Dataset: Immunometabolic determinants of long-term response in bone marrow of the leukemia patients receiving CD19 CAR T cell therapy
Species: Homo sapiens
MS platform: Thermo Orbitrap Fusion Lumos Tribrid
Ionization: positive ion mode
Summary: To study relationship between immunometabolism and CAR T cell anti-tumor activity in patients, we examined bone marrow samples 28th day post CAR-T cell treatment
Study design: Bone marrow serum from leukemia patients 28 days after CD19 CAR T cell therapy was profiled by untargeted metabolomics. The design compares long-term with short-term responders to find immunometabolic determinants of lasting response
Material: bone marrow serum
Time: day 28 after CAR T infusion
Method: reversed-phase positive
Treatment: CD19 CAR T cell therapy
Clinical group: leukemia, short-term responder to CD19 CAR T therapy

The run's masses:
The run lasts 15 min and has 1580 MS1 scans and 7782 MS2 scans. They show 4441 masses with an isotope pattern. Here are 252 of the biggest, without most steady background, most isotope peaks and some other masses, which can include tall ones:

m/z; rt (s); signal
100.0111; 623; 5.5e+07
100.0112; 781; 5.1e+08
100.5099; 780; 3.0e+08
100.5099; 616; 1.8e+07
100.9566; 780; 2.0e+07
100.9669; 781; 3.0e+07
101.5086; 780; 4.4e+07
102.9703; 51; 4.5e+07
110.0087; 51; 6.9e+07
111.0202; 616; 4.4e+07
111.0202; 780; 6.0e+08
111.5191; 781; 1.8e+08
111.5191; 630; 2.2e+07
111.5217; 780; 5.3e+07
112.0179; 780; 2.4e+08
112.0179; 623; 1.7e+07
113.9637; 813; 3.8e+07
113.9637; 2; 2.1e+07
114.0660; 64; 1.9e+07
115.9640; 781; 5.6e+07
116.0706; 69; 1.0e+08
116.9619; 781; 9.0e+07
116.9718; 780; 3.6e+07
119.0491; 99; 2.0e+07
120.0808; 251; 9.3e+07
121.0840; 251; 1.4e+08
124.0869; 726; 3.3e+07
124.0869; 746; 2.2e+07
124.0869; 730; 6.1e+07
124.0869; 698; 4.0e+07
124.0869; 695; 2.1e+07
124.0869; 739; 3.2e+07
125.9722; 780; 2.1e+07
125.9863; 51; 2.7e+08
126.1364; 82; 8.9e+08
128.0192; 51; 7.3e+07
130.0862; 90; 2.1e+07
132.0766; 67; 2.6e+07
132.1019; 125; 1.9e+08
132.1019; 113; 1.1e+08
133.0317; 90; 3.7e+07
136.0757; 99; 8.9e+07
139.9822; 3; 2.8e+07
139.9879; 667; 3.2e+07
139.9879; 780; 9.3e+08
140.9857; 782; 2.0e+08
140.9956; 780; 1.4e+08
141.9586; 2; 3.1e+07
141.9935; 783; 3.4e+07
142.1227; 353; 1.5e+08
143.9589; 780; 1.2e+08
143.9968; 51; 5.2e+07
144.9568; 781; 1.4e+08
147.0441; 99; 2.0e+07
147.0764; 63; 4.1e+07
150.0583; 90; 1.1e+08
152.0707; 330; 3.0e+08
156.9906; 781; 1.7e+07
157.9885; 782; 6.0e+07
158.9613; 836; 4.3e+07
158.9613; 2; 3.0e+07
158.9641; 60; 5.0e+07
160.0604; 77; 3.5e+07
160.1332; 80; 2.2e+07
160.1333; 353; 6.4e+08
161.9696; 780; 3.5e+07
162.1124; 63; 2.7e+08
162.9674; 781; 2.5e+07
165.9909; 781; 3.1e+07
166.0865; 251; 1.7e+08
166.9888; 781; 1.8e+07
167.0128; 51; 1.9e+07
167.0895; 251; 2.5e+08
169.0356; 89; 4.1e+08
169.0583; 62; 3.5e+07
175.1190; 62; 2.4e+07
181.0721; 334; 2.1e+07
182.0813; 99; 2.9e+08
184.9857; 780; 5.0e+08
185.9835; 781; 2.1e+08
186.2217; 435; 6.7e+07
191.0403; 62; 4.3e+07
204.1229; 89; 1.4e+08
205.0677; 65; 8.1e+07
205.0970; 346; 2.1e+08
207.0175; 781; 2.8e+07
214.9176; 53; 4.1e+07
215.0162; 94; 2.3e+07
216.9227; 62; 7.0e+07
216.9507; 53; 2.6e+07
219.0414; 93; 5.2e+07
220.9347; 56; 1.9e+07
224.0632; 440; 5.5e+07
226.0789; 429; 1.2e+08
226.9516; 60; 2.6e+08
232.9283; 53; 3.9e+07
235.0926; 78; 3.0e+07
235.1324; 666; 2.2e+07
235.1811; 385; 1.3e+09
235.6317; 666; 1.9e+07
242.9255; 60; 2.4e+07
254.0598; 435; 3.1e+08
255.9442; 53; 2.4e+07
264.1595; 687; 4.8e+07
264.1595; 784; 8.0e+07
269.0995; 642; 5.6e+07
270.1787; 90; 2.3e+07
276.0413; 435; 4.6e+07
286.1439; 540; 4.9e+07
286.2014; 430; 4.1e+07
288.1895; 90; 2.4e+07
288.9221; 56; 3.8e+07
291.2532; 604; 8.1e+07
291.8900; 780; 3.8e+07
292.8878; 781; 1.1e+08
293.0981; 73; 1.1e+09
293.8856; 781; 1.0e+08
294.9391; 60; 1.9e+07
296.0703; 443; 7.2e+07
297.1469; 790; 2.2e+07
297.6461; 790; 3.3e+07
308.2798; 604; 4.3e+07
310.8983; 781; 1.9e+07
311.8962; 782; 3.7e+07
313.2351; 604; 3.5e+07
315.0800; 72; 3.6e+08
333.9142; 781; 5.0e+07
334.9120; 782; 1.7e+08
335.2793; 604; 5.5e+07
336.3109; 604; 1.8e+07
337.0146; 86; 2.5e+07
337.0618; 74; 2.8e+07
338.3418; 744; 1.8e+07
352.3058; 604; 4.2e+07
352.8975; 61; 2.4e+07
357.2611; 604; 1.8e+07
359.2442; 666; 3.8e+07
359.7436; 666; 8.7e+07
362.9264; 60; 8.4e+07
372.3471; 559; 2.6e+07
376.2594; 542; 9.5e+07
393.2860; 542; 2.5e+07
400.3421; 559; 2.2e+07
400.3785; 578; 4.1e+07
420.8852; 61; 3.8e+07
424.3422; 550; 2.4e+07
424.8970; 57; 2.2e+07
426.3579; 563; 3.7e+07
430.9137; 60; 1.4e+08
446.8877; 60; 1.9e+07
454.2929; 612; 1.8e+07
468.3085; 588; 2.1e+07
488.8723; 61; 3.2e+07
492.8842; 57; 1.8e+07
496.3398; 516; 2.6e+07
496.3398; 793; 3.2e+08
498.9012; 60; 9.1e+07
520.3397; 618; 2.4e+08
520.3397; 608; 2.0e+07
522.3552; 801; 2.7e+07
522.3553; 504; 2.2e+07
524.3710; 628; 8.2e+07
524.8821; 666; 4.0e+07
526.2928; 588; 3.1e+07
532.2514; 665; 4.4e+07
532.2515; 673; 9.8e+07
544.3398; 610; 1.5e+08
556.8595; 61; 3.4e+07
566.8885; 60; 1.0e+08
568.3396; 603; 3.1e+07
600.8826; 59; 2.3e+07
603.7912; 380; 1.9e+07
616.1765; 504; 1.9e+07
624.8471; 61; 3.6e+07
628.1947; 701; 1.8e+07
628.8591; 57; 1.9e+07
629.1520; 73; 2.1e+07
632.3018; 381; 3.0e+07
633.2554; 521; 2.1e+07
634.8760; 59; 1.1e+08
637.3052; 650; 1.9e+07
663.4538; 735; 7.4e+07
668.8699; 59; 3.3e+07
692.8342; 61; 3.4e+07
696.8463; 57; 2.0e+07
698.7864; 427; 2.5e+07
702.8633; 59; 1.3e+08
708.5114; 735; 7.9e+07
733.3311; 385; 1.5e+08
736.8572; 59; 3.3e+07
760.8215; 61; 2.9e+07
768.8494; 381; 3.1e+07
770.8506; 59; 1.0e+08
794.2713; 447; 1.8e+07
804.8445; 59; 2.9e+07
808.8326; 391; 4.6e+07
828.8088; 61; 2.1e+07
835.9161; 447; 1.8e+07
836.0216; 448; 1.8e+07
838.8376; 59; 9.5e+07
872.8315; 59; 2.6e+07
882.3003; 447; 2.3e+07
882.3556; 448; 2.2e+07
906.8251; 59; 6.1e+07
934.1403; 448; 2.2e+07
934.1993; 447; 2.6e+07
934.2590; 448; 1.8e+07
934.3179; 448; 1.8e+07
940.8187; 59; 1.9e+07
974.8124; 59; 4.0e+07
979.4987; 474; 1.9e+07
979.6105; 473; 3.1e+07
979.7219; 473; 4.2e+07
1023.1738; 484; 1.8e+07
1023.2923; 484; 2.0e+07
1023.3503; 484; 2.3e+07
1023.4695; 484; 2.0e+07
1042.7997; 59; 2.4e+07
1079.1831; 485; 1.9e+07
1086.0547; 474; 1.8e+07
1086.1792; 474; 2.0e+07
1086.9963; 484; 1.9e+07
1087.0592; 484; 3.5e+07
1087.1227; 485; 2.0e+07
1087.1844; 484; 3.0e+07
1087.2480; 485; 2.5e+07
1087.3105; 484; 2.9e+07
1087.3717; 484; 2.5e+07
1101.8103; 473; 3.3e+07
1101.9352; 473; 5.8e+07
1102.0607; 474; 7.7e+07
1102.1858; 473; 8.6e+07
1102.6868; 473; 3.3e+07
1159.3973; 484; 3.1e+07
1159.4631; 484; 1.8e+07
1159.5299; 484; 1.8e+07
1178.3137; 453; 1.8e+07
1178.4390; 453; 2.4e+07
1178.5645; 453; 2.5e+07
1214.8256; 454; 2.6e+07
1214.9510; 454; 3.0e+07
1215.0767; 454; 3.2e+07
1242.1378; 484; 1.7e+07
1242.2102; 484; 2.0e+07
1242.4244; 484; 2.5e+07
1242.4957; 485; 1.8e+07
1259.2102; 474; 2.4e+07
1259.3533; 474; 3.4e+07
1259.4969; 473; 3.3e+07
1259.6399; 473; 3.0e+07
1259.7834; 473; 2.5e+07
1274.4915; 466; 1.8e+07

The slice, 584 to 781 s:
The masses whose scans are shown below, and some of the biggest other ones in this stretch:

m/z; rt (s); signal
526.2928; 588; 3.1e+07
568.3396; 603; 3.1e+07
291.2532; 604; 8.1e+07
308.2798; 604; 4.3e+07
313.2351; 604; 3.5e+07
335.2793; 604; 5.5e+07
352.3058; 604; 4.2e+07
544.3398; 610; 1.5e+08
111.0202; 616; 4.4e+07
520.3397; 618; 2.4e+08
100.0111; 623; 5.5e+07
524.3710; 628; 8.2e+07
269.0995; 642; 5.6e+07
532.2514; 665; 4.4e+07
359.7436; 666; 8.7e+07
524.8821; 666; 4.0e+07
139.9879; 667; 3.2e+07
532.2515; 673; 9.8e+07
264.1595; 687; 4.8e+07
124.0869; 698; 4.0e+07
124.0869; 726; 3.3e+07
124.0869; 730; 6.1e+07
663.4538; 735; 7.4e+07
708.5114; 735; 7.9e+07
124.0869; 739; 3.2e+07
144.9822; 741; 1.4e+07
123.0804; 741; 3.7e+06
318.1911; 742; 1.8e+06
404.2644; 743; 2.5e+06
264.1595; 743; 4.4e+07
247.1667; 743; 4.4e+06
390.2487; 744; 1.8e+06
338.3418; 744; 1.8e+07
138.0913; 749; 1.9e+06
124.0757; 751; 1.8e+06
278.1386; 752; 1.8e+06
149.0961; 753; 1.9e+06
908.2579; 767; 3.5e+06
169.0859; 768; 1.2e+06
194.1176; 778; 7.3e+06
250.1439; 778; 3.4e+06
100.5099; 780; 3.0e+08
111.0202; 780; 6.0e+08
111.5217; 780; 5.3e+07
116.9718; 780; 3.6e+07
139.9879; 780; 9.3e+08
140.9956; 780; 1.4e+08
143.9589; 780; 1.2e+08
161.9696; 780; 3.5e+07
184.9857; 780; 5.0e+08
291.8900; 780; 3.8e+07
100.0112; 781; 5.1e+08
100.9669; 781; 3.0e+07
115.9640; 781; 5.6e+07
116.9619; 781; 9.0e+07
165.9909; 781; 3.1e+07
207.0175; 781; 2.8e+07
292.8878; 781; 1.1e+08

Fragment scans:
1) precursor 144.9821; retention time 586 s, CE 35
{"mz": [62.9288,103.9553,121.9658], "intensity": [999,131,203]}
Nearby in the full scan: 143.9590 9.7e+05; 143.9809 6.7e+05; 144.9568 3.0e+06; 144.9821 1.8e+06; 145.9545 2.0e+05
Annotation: Likely inorganic or metal-containing ion. The spectrum may be mixed.

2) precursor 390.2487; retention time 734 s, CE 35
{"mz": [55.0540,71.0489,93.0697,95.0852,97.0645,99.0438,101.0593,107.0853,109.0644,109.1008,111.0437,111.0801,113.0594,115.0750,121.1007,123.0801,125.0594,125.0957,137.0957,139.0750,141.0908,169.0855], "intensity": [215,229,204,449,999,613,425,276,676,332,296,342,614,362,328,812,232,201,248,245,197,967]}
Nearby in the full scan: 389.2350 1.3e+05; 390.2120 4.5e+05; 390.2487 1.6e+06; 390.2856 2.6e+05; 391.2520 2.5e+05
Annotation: Ion formula probably C19H36NO7+.
Fragment ions:
- 55.0540 C4H7+
- 71.0489 C4H7O+
- 93.0697 C7H9+
- 95.0852 C7H11+
- 97.0645 C6H9O+
- 99.0438 C5H7O2+
- 101.0593 C5H9O2+
- 107.0853 C8H11+
- 109.0644 C7H9O+
- 109.1008 C8H13+
- 111.0437 C6H7O2+
- 111.0801 C7H11O+
- 113.0594 C6H9O2+
- 115.0750 C6H11O2+
- 121.1007 C9H13+
- 123.0801 C8H11O+
- 125.0594 C7H9O2+
- 125.0957 C8H13O+
- 137.0957 C9H13O+
- 139.0750 C8H11O2+
- 141.0908 C8H13O2+
- 169.0855 C9H13O3+

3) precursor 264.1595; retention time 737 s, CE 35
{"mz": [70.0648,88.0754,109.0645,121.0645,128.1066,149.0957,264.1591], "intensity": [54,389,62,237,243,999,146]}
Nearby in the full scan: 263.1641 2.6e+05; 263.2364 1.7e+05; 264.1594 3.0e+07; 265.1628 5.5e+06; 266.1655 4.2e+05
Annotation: C15H22NO3+; most likely C15H21NO3 as [M+H]+. No structure assigned. Likely class: Organooxygen compounds.
Fragment ions:
- 70.0648 C4H8N+ (C11H14O3 lost)
- 88.0754 C4H10NO+ (C11H12O2 lost)
- 109.0645 C7H9O+ (C8H13NO2 lost)
- 121.0645 C8H9O+ (C7H13NO2 lost)
- 128.1066 C7H14NO+ (C8H8O2 lost)
- 149.0957 C10H13O+ (C5H9NO2 lost)
- 264.1591 precursor
Possible structures for C15H21NO3 [M+H]+ (probability):
- 1-(4-methoxyphenyl)-2-methyl-2-morpholin-4-ylpropan-1-one, COc1ccc(C(=O)C(C)(C)N2CCOCC2)cc1, p=49%
- 1-(3-methoxyphenyl)-2-methyl-2-morpholin-4-ylpropan-1-one, COc1cccc(C(=O)C(C)(C)N2CCOCC2)c1, p=26%
- not listed, p=25%

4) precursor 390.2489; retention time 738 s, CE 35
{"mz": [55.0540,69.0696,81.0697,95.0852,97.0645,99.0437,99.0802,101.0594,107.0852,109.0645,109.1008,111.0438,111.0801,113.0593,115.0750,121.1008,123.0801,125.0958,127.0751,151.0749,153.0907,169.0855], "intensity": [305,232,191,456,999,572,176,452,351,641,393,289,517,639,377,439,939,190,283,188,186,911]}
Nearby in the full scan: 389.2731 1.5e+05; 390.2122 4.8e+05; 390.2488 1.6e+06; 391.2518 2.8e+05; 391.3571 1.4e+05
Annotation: Ion formula probably C19H36NO7+.
Fragment ions:
- 55.0540 C4H7+
- 69.0696 C5H9+
- 81.0697 C6H9+
- 95.0852 C7H11+
- 97.0645 C6H9O+
- 99.0437 C5H7O2+
- 99.0802 C6H11O+
- 101.0594 C5H9O2+
- 107.0852 C8H11+
- 109.0645 C7H9O+
- 109.1008 C8H13+
- 111.0438 C6H7O2+
- 111.0801 C7H11O+
- 113.0593 C6H9O2+
- 115.0750 C6H11O2+
- 121.1008 C9H13+
- 123.0801 C8H11O+
- 125.0958 C8H13O+
- 127.0751 C7H11O2+
- 151.0749 C9H11O2+
- 153.0907 C9H13O2+
- 169.0855 C9H13O3+

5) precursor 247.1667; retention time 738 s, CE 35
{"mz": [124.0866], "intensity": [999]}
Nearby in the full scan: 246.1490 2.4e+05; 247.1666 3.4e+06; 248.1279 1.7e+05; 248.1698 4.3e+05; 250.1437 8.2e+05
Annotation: Composition C12H19N6+; not identified further.
Fragment ions:
- 124.0866 C6H10N3+ (C6H9N3 lost)

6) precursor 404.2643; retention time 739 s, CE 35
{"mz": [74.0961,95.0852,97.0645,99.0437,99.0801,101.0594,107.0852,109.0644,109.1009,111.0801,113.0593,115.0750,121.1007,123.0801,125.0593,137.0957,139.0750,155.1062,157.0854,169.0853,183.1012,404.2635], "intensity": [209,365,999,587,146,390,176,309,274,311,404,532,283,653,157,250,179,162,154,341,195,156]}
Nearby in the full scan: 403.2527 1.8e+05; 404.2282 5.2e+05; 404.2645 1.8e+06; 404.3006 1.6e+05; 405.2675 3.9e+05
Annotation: Composition C20H38NO7+; not identified further.
Fragment ions:
- 95.0852 C7H11+
- 97.0645 C6H9O+
- 99.0437 C5H7O2+
- 99.0801 C6H11O+
- 101.0594 C5H9O2+
- 107.0852 C8H11+
- 109.0644 C7H9O+
- 109.1009 C8H13+
- 111.0801 C7H11O+
- 113.0593 C6H9O2+
- 115.0750 C6H11O2+
- 121.1007 C9H13+
- 123.0801 C8H11O+
- 125.0593 C7H9O2+
- 137.0957 C9H13O+
- 139.0750 C8H11O2+
- 155.1062 C9H15O2+
- 157.0854 C8H13O3+
- 169.0853 C9H13O3+
- 183.1012 C10H15O3+
- 404.2635 precursor

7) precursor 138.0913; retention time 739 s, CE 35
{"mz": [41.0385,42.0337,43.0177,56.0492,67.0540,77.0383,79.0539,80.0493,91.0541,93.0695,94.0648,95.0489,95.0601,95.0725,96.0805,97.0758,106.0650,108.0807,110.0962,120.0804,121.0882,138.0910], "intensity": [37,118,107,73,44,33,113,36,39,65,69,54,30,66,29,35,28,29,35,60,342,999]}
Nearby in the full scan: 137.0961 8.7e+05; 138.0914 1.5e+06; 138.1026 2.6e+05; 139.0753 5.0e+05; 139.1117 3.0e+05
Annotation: Composition C8H12NO+; not identified further.
Fragment ions:
- 41.0385 C3H5+ (C5H7NO lost)
- 42.0337 C2H4N+ (C6H8O lost)
- 43.0177 C2H3O+ (C6H9N lost)
- 56.0492 C3H6N+ (C5H6O lost)
- 67.0540 C5H7+ (C3H5NO lost)
- 77.0383 C6H5+ (C2H7NO lost)
- 79.0539 C6H7+ (C2H5NO lost)
- 80.0493 C5H6N+ (C3H6O lost)
- 91.0541 C7H7+ (CH5NO lost)
- 93.0695 C7H9+ (CH3NO lost)
- 94.0648 C6H8N+ (C2H4O lost)
- 95.0489 C6H7O+ (C2H5N lost)
- 96.0805 C6H10N+ (C2H2O lost)
- 106.0650 C7H8N+ (CH4O lost)
- 108.0807 C7H10N+ (CH2O lost)
- 110.0962 C7H12N+ (CO lost)
- 120.0804 C8H10N+ (H2O lost)
- 121.0882 C8H11N+•
- 138.0910 precursor
Possible structures for C8H12NO [M]+ (probability):
- 1-hydroxy-2,4,6-trimethylpyridin-1-ium, Cc1cc(C)[n+](O)c(C)c1, p=12%
- 1-hydroxy-2,3,6-trimethylpyridin-1-ium, Cc1ccc(C)[n+](O)c1C, p=8%
- 1-hydroxy-3,4,5-trimethylpyridin-1-ium, Cc1c[n+](O)cc(C)c1C, p=7%
- 1-hydroxy-2,4,5-trimethylpyridin-1-ium, Cc1cc(C)[n+](O)cc1C, p=3%
- 1-hydroxy-2,3,5-trimethylpyridin-1-ium, Cc1cc(C)c(C)[n+](O)c1, p=3%
- not listed, p=67%

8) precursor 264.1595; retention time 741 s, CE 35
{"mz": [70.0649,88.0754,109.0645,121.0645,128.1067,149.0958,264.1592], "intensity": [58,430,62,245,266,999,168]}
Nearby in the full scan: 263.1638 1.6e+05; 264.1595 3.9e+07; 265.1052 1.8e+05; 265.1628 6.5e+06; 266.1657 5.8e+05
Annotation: Composition C15H22NO3+; not identified further. Likely class: Organooxygen compounds.
Fragment ions:
- 70.0649 C4H8N+ (C11H14O3 lost)
- 88.0754 C4H10NO+ (C11H12O2 lost)
- 109.0645 C7H9O+ (C8H13NO2 lost)
- 121.0645 C8H9O+ (C7H13NO2 lost)
- 128.1067 C7H14NO+ (C8H8O2 lost)
- 149.0958 C10H13O+ (C5H9NO2 lost)
- 264.1592 precursor

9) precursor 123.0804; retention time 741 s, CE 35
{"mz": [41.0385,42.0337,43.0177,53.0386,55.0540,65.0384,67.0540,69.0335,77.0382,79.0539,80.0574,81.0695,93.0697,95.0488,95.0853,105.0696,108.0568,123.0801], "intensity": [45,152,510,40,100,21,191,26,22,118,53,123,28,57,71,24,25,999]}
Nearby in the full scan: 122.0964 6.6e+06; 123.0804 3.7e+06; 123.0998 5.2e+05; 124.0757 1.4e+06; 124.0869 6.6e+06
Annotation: Composition C8H11O+; not identified further. May be an in-source fragment.
Fragment ions:
- 41.0385 C3H5+ (C5H6O lost)
- 43.0177 C2H3O+ (C6H8 lost)
- 53.0386 C4H5+ (C4H6O lost)
- 55.0540 C4H7+ (C4H4O lost)
- 65.0384 C5H5+ (C3H6O lost)
- 67.0540 C5H7+ (C3H4O lost)
- 69.0335 C4H5O+ (C4H6 lost)
- 77.0382 C6H5+ (C2H6O lost)
- 79.0539 C6H7+ (C2H4O lost)
- 81.0695 C6H9+ (C2H2O lost)
- 93.0697 C7H9+ (CH2O lost)
- 95.0488 C6H7O+ (C2H4 lost)
- 95.0853 C7H11+ (CO lost)
- 105.0696 C8H9+ (H2O lost)
- 123.0801 precursor

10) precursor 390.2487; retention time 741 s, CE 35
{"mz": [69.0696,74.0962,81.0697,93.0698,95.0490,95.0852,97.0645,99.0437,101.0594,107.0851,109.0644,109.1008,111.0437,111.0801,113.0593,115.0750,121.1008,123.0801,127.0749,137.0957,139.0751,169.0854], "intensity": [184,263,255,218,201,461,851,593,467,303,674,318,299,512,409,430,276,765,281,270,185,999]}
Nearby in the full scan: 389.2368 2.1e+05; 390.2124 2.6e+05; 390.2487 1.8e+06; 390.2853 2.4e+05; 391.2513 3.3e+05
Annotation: Ion formula probably C19H36NO7+.
Fragment ions:
- 69.0696 C5H9+
- 81.0697 C6H9+
- 93.0698 C7H9+
- 95.0490 C6H7O+
- 95.0852 C7H11+
- 97.0645 C6H9O+
- 99.0437 C5H7O2+
- 101.0594 C5H9O2+
- 107.0851 C8H11+
- 109.0644 C7H9O+
- 109.1008 C8H13+
- 111.0437 C6H7O2+
- 111.0801 C7H11O+
- 113.0593 C6H9O2+
- 115.0750 C6H11O2+
- 121.1008 C9H13+
- 123.0801 C8H11O+
- 127.0749 C7H11O2+
- 137.0957 C9H13O+
- 139.0751 C8H11O2+
- 169.0854 C9H13O3+

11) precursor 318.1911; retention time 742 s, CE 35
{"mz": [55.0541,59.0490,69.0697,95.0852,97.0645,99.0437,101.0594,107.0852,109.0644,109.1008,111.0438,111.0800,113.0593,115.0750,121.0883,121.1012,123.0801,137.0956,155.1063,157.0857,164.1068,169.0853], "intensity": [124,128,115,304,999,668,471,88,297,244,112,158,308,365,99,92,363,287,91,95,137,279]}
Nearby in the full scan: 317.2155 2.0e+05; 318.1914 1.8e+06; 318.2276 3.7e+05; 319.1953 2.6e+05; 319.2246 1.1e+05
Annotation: Composition C15H28NO6+; not identified further.
Fragment ions:
- 55.0541 C4H7+
- 59.0490 C3H7O+
- 69.0697 C5H9+
- 95.0852 C7H11+
- 97.0645 C6H9O+
- 99.0437 C5H7O2+
- 101.0594 C5H9O2+
- 107.0852 C8H11+
- 109.0644 C7H9O+
- 109.1008 C8H13+
- 111.0438 C6H7O2+
- 111.0800 C7H11O+
- 113.0593 C6H9O2+
- 115.0750 C6H11O2+
- 121.1012 C9H13+ (C6H15NO6 lost)
- 123.0801 C8H11O+ (C7H17NO5 lost)
- 137.0956 C9H13O+ (C6H15NO5 lost)
- 155.1063 C9H15O2+ (C6H13NO4 lost)
- 157.0857 C8H13O3+ (C7H15NO3 lost)
- 164.1068 C10H14NO+
- 169.0853 C9H13O3+ (C6H15NO3 lost)

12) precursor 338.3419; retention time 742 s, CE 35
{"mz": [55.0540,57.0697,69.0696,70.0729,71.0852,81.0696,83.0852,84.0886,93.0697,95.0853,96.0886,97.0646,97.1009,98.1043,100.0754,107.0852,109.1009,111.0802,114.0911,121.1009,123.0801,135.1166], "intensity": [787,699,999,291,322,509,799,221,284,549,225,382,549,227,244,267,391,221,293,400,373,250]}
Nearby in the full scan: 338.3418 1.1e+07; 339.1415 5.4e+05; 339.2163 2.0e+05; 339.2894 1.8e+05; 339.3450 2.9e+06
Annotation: [M+H]+ of FA 22:1 amide, C22H43NO.
Fragment ions:
- 55.0540 C4H7+
- 57.0697 C4H9+
- 69.0696 C5H9+
- 71.0852 C5H11+
- 81.0696 C6H9+
- 83.0852 C6H11+
- 93.0697 C7H9+
- 95.0853 C7H11+
- 97.0646 C6H9O+
- 97.1009 C7H13+
- 100.0754 C5H10NO+
- 107.0852 C8H11+
- 109.1009 C8H13+
- 111.0802 C7H11O+
- 114.0911 C6H12NO+
- 121.1009 C9H13+
- 123.0801 C8H11O+
- 135.1166 C10H15+

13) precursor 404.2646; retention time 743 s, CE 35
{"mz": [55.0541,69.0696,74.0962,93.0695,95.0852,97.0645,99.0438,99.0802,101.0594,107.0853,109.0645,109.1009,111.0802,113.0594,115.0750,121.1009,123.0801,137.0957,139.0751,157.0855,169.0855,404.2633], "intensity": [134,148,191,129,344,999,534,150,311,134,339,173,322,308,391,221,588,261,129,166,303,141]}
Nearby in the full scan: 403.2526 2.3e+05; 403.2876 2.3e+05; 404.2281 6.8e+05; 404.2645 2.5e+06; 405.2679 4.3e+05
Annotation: C20H38NO7+; most likely C20H34O7 as [M+NH4]+. No structure assigned.
Fragment ions:
- 55.0541 C4H7+
- 69.0696 C5H9+
- 93.0695 C7H9+
- 95.0852 C7H11+
- 97.0645 C6H9O+
- 99.0438 C5H7O2+
- 99.0802 C6H11O+
- 101.0594 C5H9O2+
- 107.0853 C8H11+
- 109.0645 C7H9O+
- 109.1009 C8H13+
- 111.0802 C7H11O+
- 113.0594 C6H9O2+
- 115.0750 C6H11O2+
- 121.1009 C9H13+
- 123.0801 C8H11O+
- 137.0957 C9H13O+
- 139.0751 C8H11O2+
- 157.0855 C8H13O3+
- 169.0855 C9H13O3+
- 404.2633 precursor

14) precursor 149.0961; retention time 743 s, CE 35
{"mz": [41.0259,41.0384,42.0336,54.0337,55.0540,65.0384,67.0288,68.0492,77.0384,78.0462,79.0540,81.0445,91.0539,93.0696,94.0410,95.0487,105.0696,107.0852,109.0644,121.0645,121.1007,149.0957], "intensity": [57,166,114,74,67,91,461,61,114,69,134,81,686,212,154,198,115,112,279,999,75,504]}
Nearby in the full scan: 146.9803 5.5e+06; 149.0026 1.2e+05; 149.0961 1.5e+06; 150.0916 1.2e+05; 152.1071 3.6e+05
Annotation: Composition C10H13O+; not identified further. May be an in-source fragment.
Fragment ions:
- 41.0384 C3H5+ (C7H8O lost)
- 55.0540 C4H7+ (C6H6O lost)
- 65.0384 C5H5+ (C5H8O lost)
- 77.0384 C6H5+ (C4H8O lost)
- 79.0540 C6H7+ (C4H6O lost)
- 91.0539 C7H7+ (C3H6O lost)
- 93.0696 C7H9+ (C3H4O lost)
- 94.0410 C6H6O+•
- 95.0487 C6H7O+ (C4H6 lost)
- 105.0696 C8H9+ (C2H4O lost)
- 107.0852 C8H11+ (C2H2O lost)
- 109.0644 C7H9O+ (C3H4 lost)
- 121.0645 C8H9O+ (C2H4 lost)
- 121.1007 C9H13+ (CO lost)
- 149.0957 precursor

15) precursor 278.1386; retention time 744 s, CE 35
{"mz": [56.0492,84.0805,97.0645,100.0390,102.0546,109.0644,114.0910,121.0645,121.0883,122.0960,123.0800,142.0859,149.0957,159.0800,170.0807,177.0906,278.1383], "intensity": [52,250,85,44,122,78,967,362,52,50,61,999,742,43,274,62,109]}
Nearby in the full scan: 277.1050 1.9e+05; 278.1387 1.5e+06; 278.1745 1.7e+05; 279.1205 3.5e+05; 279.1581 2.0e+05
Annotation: Composition C15H20NO4+; not identified further. Likely class: Carboxylic acids and derivatives.
Fragment ions:
- 56.0492 C3H6N+
- 84.0805 C5H10N+ (C10H10O4 lost)
- 97.0645 C6H9O+ (C9H11NO3 lost)
- 100.0390 C4H6NO2+ (C11H14O2 lost)
- 102.0546 C4H8NO2+ (C11H12O2 lost)
- 109.0644 C7H9O+ (C8H11NO3 lost)
- 114.0910 C6H12NO+ (C9H8O3 lost)
- 121.0645 C8H9O+ (C7H11NO3 lost)
- 122.0960 C8H12N+ (C7H8O4 lost)
- 123.0800 C8H11O+ (C7H9NO3 lost)
- 142.0859 C7H12NO2+ (C8H8O2 lost)
- 149.0957 C10H13O+ (C5H7NO3 lost)
- 159.0800 C11H11O+ (C4H9NO3 lost)
- 170.0807 C8H12NO3+ (C7H8O lost)
- 177.0906 C11H13O2+ (C4H7NO2 lost)
- 278.1383 precursor

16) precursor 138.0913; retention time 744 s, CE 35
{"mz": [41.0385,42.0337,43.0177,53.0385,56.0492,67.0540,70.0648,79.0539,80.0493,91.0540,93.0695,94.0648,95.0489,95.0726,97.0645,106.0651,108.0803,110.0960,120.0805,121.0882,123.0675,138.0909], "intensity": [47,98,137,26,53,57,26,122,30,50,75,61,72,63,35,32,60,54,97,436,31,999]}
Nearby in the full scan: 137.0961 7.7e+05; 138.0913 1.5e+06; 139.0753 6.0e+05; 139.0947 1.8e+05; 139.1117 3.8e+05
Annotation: Composition C8H12NO+; not identified further.
Fragment ions:
- 41.0385 C3H5+ (C5H7NO lost)
- 42.0337 C2H4N+ (C6H8O lost)
- 43.0177 C2H3O+ (C6H9N lost)
- 53.0385 C4H5+ (C4H7NO lost)
- 56.0492 C3H6N+ (C5H6O lost)
- 67.0540 C5H7+ (C3H5NO lost)
- 70.0648 C4H8N+ (C4H4O lost)
- 79.0539 C6H7+ (C2H5NO lost)
- 80.0493 C5H6N+ (C3H6O lost)
- 91.0540 C7H7+ (CH5NO lost)
- 93.0695 C7H9+ (CH3NO lost)
- 94.0648 C6H8N+ (C2H4O lost)
- 95.0489 C6H7O+ (C2H5N lost)
- 97.0645 C6H9O+ (C2H3N lost)
- 106.0651 C7H8N+ (CH4O lost)
- 108.0803 C7H10N+ (CH2O lost)
- 110.0960 C7H12N+ (CO lost)
- 120.0805 C8H10N+ (H2O lost)
- 121.0882 C8H11N+•
- 138.0909 precursor
Possible structures for C8H12NO [M]+ (probability):
- 1-hydroxy-2,4,6-trimethylpyridin-1-ium, Cc1cc(C)[n+](O)c(C)c1, p=12%
- 1-hydroxy-2,3,6-trimethylpyridin-1-ium, Cc1ccc(C)[n+](O)c1C, p=8%
- 1-hydroxy-3,4,5-trimethylpyridin-1-ium, Cc1c[n+](O)cc(C)c1C, p=7%
- 1-hydroxy-2,4,5-trimethylpyridin-1-ium, Cc1cc(C)[n+](O)cc1C, p=3%
- 1-hydroxy-2,3,5-trimethylpyridin-1-ium, Cc1cc(C)c(C)[n+](O)c1, p=3%
- not listed, p=67%

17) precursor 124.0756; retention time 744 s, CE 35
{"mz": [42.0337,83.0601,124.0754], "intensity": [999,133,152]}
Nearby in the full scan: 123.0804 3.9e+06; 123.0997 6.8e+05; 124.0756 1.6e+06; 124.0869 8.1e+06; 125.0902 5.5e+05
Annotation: C7H10NO+; most likely C7H9NO as [M+H]+. No structure assigned.
Fragment ions:
- 42.0337 C2H4N+ (C5H6O lost)
- 124.0754 precursor
Possible structures for C7H9NO [M+H]+ (probability):
- 4,6-dimethyl-1H-pyridin-2-one, Cc1cc(C)[nH]c(=O)c1, p=18%
- 2-Amino-4-methylphenol, Cc1ccc(O)c(N)c1, p=8%
- 2,6-dimethyl-1H-pyridin-4-one, Cc1cc(=O)cc(C)[nH]1, p=7%
- not listed, p=67%

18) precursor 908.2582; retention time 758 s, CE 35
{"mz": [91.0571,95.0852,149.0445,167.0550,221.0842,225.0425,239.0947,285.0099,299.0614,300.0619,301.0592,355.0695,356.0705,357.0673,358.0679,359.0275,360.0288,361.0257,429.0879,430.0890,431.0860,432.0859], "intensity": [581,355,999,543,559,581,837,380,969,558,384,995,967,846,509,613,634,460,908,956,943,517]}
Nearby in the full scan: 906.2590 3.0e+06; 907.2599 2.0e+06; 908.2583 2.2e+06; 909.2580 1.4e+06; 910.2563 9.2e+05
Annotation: Small ions: 95.0852 C7H11+.

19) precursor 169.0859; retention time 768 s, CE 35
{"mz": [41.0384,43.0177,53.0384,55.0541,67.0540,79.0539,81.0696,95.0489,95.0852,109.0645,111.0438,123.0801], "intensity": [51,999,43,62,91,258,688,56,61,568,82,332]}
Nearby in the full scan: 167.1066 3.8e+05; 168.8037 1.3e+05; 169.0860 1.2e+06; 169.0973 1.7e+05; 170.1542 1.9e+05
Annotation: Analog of 4-hydroxy-3,5,6-trimethyl-2H-pyran-2-one (Cc1oc(=O)c(C)c(O)c1C); mass difference +14.0157, +CH2. Formula C9H12O3, [M+H]+. Probably one more CH2 (methylated form or homolog); the site is not known. The link is tentative.
Fragment ions:
- 41.0384 C3H5+ (C6H8O3 lost)
- 43.0177 C2H3O+ (C7H10O2 lost)
- 53.0384 C4H5+ (C5H8O3 lost)
- 55.0541 C4H7+ (C5H6O3 lost)
- 67.0540 C5H7+ (C4H6O3 lost)
- 79.0539 C6H7+ (C3H6O3 lost)
- 81.0696 C6H9+ (C3H4O3 lost)
- 95.0489 C6H7O+ (C3H6O2 lost)
- 95.0852 C7H11+ (C2H2O3 lost)
- 109.0645 C7H9O+ (C2H4O2 lost)
- 123.0801 C8H11O+ (CH2O2 lost)

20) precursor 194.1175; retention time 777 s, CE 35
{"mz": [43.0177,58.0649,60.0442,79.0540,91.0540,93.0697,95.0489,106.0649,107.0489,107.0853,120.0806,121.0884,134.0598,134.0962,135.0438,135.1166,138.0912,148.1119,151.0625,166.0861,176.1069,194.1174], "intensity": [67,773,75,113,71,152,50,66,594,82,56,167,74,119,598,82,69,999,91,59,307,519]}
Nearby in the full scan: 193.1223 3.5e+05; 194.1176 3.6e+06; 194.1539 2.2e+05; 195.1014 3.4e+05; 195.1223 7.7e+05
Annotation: C11H16NO2+; most likely C11H15NO2 as [M+H]+. No structure assigned.
Fragment ions:
- 43.0177 C2H3O+ (C9H13NO lost)
- 58.0649 C3H8N+ (C8H8O2 lost)
- 60.0442 C2H6NO+ (C9H10O lost)
- 79.0540 C6H7+ (C5H9NO2 lost)
- 91.0540 C7H7+ (C4H9NO2 lost)
- 93.0697 C7H9+ (C4H7NO2 lost)
- 95.0489 C6H7O+ (C5H9NO lost)
- 106.0649 C7H8N+ (C4H8O2 lost)
- 107.0489 C7H7O+ (C4H9NO lost)
- 107.0853 C8H11+ (C3H5NO2 lost)
- 120.0806 C8H10N+ (C3H6O2 lost)
- 121.0884 C8H11N+•
- 134.0598 C8H8NO+ (C3H8O lost)
- 134.0962 C9H12N+ (C2H4O2 lost)
- 135.0438 C8H7O2+ (C3H9N lost)
- 135.1166 C10H15+ (CHNO2 lost)
- 138.0912 C8H12NO+ (C3H4O lost)
- 148.1119 C10H14N+ (CH2O2 lost)
- 166.0861 C9H12NO2+ (C2H4 lost)
- 176.1069 C11H14NO+ (H2O lost)
- 194.1174 precursor
Possible structures (probability):
- isoproterenol, CC(C)NCC(O)c1ccc(O)c(O)c1 as [M+H-H2O]+, p=16%
- 2-phenyl-2-(trimethylazaniumyl)acetate, C[N+](C)(C)C(C(=O)[O-])c1ccccc1 as [M+H]+, p=4%
- [4-(carboxymethyl)phenyl]-trimethylazanium, C[N+](C)(C)c1ccc(CC(=O)O)cc1 as [M]+, p=3%
- not listed, p=77%

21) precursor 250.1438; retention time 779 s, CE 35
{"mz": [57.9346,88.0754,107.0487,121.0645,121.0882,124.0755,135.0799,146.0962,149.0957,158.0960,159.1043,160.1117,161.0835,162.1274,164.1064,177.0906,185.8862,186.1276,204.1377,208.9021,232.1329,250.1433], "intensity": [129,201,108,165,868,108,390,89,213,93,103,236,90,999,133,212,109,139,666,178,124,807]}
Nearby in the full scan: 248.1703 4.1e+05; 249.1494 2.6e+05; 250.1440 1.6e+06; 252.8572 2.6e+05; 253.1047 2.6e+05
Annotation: Composition C14H20NO3+; not identified further.
Fragment ions:
- 88.0754 C4H10NO+ (C10H10O2 lost)
- 107.0487 C7H7O+ (C7H13NO2 lost)
- 121.0645 C8H9O+ (C6H11NO2 lost)
- 121.0882 C8H11N+•
- 124.0755 C7H10NO+ (C7H10O2 lost)
- 135.0799 C9H11O+ (C5H9NO2 lost)
- 146.0962 C10H12N+ (C4H8O3 lost)
- 149.0957 C10H13O+ (C4H7NO2 lost)
- 158.0960 C11H12N+ (C3H8O3 lost)
- 159.1043 C11H13N+•
- 160.1117 C11H14N+ (C3H6O3 lost)
- 162.1274 C11H16N+ (C3H4O3 lost)
- 164.1064 C10H14NO+ (C4H6O2 lost)
- 177.0906 C11H13O2+ (C3H7NO lost)
- 186.1276 C13H16N+ (CH2O2 + H2O lost)
- 204.1377 C13H18NO+ (CH2O2 lost)
- 232.1329 C14H18NO2+ (H2O lost)
- 250.1433 precursor

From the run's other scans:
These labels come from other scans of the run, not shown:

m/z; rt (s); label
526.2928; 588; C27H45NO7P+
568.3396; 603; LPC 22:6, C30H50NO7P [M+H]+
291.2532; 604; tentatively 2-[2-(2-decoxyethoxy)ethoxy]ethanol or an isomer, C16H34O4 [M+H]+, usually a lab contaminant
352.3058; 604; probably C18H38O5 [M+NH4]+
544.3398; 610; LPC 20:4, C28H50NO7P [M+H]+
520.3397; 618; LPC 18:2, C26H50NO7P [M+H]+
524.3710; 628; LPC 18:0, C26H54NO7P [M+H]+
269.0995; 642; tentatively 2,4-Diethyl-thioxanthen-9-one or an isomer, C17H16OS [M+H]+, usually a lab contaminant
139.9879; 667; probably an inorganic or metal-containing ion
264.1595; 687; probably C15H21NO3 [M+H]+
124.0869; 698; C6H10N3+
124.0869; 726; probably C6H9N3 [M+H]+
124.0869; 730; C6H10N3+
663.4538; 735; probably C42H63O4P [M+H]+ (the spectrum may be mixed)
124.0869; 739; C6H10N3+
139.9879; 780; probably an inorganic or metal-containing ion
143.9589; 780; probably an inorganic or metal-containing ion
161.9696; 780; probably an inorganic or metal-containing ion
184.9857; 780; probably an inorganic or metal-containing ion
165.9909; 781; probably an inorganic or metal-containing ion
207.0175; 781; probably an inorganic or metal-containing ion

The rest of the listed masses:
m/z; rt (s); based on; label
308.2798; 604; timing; probably [M+NH4]+ of the molecule that gives 291.2532 (tentatively 2-[2-(2-decoxyethoxy)ethoxy]ethanol or an isomer), usually a lab contaminant
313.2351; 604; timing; probably [M+Na]+ of the molecule that gives 291.2532 (tentatively 2-[2-(2-decoxyethoxy)ethoxy]ethanol or an isomer), usually a lab contaminant
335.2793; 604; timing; probably [M+H]+ of the molecule that gives 352.3058 (C18H38O5)
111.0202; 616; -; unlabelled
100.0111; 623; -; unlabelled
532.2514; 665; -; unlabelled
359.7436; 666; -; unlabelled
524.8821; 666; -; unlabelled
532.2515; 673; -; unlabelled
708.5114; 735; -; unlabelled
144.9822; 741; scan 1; probably an inorganic or metal-containing ion
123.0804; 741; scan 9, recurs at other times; C8H11O+ (perhaps background, or a peak's tail)
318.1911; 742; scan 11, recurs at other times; C15H28NO6+ (perhaps background, or a peak's tail)
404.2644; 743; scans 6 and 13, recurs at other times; probably C20H34O7 [M+NH4]+ (perhaps background, or a peak's tail)
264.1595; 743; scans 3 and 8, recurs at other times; probably C15H21NO3 [M+H]+ (perhaps background, or a peak's tail)
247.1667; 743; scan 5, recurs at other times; C12H19N6+ (perhaps background, or a peak's tail)
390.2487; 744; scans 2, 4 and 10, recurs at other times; tentatively C19H36NO7+ (perhaps background, or a peak's tail)
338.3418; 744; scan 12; FA 22:1 amide, C22H43NO [M+H]+, usually a lab contaminant
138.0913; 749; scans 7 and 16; C8H12NO+
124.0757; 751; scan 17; probably C7H9NO [M+H]+
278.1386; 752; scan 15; C15H20NO4+
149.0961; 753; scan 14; C10H13O+
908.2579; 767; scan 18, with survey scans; probably an isotope peak of 906.2586
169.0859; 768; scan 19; probably C9H12O3 [M+H]+
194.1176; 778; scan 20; probably C11H15NO2 [M+H]+
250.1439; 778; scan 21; C14H20NO3+
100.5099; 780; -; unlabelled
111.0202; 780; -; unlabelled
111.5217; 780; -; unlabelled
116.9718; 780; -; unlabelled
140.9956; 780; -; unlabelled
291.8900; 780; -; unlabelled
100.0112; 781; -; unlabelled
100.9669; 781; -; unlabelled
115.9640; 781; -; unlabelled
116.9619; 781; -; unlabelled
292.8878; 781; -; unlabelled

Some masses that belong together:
- At 604 s, 3 masses probably come from one molecule, tentatively 2-[2-(2-decoxyethoxy)ethoxy]ethanol or an isomer (C16H34O4), usually a lab contaminant: 291.2532 [M+H]+, 313.2351 [M+Na]+ and 308.2798 [M+NH4]+.
- At 604 s, 2 masses probably come from one molecule, C18H38O5: 352.3058 [M+NH4]+ and 335.2793 [M+H]+.